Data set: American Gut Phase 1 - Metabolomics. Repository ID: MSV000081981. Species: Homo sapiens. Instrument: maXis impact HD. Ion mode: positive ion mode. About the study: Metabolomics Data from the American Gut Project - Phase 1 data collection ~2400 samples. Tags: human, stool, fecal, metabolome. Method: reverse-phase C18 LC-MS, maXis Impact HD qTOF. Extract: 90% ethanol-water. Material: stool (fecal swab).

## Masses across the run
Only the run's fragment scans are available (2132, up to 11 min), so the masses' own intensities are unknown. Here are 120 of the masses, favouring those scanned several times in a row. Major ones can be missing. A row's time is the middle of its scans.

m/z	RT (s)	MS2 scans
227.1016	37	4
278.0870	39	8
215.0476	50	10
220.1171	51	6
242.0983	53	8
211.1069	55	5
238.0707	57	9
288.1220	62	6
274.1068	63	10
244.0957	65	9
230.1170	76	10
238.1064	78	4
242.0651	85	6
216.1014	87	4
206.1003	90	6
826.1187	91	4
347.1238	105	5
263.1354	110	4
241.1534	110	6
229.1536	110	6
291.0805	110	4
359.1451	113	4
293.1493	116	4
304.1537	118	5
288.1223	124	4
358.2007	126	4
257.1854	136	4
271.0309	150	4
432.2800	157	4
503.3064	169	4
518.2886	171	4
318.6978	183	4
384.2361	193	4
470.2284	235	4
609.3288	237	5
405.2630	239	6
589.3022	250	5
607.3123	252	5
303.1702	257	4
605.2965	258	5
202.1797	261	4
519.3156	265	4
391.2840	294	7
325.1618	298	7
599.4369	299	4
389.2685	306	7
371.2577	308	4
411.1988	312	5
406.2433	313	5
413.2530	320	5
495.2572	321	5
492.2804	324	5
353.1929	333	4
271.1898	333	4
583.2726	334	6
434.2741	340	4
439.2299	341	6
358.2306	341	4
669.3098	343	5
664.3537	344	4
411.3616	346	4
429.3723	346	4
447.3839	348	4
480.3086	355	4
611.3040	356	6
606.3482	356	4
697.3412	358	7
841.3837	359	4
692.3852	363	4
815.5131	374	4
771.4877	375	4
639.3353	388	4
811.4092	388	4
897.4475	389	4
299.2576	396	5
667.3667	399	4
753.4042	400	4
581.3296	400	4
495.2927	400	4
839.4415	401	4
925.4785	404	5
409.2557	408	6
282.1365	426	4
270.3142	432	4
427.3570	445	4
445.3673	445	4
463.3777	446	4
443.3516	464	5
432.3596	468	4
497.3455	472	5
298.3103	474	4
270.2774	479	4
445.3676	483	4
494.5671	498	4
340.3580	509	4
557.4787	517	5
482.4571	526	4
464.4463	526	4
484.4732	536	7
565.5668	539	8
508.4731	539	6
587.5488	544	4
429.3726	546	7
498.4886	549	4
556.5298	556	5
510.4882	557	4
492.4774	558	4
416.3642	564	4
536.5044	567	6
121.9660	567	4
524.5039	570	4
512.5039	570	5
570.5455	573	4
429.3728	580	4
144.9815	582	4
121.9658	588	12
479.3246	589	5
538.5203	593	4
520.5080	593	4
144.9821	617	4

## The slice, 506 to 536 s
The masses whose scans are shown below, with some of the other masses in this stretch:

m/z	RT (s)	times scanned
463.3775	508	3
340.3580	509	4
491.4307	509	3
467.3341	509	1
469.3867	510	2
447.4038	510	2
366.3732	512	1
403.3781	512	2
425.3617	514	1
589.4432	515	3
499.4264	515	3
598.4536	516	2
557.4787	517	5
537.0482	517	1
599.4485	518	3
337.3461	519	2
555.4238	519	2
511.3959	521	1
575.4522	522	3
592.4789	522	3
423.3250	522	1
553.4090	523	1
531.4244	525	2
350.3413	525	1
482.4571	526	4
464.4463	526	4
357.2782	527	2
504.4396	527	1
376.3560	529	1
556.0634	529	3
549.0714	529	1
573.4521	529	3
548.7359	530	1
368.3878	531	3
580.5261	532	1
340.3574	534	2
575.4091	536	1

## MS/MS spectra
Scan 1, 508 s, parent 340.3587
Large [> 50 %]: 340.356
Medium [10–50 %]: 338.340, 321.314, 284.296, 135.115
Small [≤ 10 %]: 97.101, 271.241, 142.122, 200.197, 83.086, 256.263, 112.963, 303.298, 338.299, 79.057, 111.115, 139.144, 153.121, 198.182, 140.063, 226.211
Best ion formula, uncertain: C22H46NO+. This scan alone may not settle the call.

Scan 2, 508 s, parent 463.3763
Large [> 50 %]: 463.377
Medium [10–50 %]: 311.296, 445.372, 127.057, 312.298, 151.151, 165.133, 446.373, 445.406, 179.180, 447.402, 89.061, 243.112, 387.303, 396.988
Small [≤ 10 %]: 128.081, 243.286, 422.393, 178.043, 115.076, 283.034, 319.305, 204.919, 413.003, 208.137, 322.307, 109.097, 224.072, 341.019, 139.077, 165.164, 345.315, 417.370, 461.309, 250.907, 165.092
Best ion formula, uncertain: C29H51O4+. This scan alone may not settle the call.

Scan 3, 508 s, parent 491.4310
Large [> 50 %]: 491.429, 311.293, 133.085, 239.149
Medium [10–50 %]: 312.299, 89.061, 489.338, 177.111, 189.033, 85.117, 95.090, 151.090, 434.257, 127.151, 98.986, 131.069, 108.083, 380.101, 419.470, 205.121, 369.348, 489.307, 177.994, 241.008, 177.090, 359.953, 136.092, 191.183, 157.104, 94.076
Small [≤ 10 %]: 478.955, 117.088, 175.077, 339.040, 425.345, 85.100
Best ion formula, uncertain: C28H59O6+. Some main peaks are unassigned, so the spectrum may be mixed.

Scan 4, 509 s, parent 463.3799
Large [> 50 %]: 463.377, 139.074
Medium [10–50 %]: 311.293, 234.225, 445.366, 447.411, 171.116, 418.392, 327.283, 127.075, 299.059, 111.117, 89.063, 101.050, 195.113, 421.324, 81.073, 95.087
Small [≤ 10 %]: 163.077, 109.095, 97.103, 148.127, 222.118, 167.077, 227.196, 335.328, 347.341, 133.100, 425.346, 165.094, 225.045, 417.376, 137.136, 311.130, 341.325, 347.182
Best ion formula, uncertain: C29H51O4+. This scan alone may not settle the call.

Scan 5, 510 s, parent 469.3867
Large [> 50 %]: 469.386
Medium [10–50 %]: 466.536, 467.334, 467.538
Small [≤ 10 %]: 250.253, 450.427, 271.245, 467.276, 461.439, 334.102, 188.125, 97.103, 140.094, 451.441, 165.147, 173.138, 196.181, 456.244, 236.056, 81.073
Best ion formula, uncertain: C26H54NaO5+. Another ion of the same compound would help confirm this.

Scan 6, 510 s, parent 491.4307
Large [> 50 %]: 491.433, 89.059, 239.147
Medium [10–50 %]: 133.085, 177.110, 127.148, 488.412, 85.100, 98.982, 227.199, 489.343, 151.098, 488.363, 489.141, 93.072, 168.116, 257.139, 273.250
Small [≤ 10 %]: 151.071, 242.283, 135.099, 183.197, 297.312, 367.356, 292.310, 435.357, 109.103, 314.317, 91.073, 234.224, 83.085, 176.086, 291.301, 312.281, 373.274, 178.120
Low-mass fragments fit 151.098 C7H11N4+, 127.148 C9H19+, 89.059 C4H9O2+, 83.085 C6H11+. Commonly read as 89.059 (polyethylene glycol unit), though other structures fit.

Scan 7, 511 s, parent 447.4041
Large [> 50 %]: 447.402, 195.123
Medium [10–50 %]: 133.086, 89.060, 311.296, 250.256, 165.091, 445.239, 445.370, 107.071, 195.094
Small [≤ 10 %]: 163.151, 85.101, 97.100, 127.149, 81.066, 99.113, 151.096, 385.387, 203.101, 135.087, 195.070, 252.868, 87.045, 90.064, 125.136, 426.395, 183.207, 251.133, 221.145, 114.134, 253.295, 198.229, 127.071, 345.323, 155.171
Best ion formula, uncertain: C26H55O5+. Possibly formed in the source. (p = 0.58).
Annotated peaks: 447.402 C26H55O5+ (precursor) | 195.123 C8H19O5+ | 151.096 C6H15O4+ | 97.100 C7H13+ | 87.045 C4H7O2+ | 85.101 C6H13+

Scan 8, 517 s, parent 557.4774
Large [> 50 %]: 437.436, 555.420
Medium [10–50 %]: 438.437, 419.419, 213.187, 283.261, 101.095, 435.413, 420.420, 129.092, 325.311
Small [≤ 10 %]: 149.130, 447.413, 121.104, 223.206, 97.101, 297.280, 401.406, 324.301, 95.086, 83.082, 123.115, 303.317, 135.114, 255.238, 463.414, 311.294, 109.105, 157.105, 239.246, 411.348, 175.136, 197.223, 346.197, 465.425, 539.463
Best ion formula, uncertain: C33H65O6+.

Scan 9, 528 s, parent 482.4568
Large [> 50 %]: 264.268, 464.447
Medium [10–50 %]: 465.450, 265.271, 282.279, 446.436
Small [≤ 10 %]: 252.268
ceramide; Cer 18:1;O2/12:0; C30H59NO3; [M+H]+.
Annotated peaks: 464.447 C30H58NO2+ (loss of H2O) | 446.436 C30H56NO+ (loss of 2 H2O) | 282.279 C18H36NO+ | 264.268 C18H34N+ | 252.268 C17H34N+

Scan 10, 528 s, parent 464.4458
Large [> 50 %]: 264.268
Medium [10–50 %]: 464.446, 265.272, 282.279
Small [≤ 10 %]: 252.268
Appears at about the same time as scan 9, and the two masses fit one molecule, C30H59NO3, as [M+H]+ there and [M+H-H2O]+ here. The ion is then C30H58NO2+.
Annotated peaks: 464.446 C30H58NO2+ (precursor) | 282.279 C18H36NO+ (loss of C12H22O) | 264.268 C18H34N+ | 252.268 C17H34N+

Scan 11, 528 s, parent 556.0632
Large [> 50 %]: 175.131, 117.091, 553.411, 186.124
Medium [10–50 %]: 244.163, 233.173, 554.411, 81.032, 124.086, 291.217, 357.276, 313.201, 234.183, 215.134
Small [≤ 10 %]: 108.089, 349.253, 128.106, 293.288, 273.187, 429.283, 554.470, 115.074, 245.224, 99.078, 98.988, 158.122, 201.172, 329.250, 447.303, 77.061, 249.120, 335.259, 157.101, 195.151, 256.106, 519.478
Low-mass fragments fit 157.101 C12H13+, 117.091 C6H13O2+.

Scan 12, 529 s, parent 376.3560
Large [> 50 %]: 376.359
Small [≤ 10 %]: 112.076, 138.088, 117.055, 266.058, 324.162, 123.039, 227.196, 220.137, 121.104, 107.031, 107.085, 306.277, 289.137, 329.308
Best ion formula, uncertain: C25H46NO+. This scan alone may not settle the call.

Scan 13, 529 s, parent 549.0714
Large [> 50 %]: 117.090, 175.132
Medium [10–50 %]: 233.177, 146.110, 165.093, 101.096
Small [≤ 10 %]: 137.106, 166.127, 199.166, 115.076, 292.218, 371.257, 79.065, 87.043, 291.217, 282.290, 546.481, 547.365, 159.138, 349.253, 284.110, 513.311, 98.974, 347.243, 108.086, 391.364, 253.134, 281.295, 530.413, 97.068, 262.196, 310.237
Low-mass fragments fit 159.138 C9H19O2+, 101.096 C6H13O+.

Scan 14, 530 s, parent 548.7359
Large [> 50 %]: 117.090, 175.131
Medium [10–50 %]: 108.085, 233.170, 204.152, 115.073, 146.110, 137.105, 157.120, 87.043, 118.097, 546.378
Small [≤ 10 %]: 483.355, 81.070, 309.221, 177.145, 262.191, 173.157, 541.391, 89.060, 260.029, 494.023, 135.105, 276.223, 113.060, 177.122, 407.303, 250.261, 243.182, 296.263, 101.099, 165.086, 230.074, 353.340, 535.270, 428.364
Low-mass fragments fit 113.060 C6H9O2+, 81.070 C6H9+.

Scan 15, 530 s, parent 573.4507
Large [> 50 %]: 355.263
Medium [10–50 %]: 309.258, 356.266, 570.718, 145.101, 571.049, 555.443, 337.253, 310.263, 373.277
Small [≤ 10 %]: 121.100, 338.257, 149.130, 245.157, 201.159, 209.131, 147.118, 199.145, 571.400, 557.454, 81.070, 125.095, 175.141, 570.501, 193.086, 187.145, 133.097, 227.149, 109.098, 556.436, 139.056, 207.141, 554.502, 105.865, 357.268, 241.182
C36H61O5+; most likely C36H60O5 as [M+H]+. No structure assigned. (p = 0.83).
Possible structures for C36H60O5 [M+H]+ (probability): CCCCCCCCCCCC(=O)OC1CCC2(C)C(CCC3C2CC(=O)C2(C)C(C(C)CCC(=O)O)CCC32)C1 (in silico) (0.10) | none of these (0.90)
Annotated peaks: 355.263 C24H35O2+ | 309.258 C23H33+ | 193.086 C11H13O3+ | 145.101 C11H13+ | 125.095 C8H13O+ | 121.100 C9H13+ | 81.070 C6H9+

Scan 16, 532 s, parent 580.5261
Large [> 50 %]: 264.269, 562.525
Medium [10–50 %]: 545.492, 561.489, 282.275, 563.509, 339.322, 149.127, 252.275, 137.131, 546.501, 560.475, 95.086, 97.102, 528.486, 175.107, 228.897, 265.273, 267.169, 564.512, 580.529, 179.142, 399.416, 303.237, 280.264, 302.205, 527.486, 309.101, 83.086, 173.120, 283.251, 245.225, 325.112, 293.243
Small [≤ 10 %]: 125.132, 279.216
The ion is C36H70NO4+. This scan alone may not settle the call.

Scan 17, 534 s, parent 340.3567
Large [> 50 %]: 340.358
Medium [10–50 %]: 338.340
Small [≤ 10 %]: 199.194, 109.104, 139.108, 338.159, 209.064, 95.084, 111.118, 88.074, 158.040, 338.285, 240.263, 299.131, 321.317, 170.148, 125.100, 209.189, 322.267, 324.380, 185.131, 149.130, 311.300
Best ion formula, uncertain: C22H46NO+.

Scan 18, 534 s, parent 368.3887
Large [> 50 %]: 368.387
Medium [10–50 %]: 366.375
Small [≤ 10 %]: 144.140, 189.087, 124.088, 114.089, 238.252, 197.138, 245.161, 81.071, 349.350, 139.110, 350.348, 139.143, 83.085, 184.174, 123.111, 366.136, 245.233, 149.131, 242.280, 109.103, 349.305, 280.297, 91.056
Best ion formula, uncertain: C24H50NO+. This scan alone may not settle the call.

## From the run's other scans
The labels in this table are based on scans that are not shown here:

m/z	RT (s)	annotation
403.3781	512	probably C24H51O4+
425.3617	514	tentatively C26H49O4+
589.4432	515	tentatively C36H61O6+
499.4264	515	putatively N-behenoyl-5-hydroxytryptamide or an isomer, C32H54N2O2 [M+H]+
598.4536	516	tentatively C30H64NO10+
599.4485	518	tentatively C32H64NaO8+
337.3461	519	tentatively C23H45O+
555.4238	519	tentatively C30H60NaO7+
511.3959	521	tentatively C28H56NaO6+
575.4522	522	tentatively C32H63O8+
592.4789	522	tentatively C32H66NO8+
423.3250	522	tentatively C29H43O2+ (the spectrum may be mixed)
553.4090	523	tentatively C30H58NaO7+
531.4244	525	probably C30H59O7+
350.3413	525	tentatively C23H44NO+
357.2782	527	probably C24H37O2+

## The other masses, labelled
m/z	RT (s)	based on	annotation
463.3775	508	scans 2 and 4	tentatively C29H51O4+
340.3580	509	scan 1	tentatively C22H46NO+
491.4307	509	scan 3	tentatively C28H59O6+ (the spectrum may be mixed)
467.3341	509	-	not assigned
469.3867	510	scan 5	tentatively C26H54NaO5+
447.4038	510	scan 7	tentatively C26H55O5+
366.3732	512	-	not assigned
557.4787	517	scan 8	tentatively C33H65O6+
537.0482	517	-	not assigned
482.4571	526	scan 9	Cer 18:1;O2/12:0, C30H59NO3 [M+H]+
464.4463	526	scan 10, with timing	probably [M+H-H2O]+ of the molecule that gives 482.4571 (Cer 18:1;O2/12:0)
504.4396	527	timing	probably [M+Na]+ of the molecule that gives 482.4571 (Cer 18:1;O2/12:0)
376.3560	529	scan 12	tentatively C25H46NO+
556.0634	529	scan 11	not assigned
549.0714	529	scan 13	not assigned
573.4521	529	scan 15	probably C36H60O5 [M+H]+
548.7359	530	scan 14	not assigned
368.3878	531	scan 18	tentatively C24H50NO+
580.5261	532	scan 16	probably C36H70NO4+
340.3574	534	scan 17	tentatively C22H46NO+
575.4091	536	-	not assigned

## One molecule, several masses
- At 526 s, 3 masses probably come from one molecule, Cer 18:1;O2/12:0 (C30H59NO3): 482.4571 [M+H]+, 504.4396 [M+Na]+ and 464.4463 [M+H-H2O]+.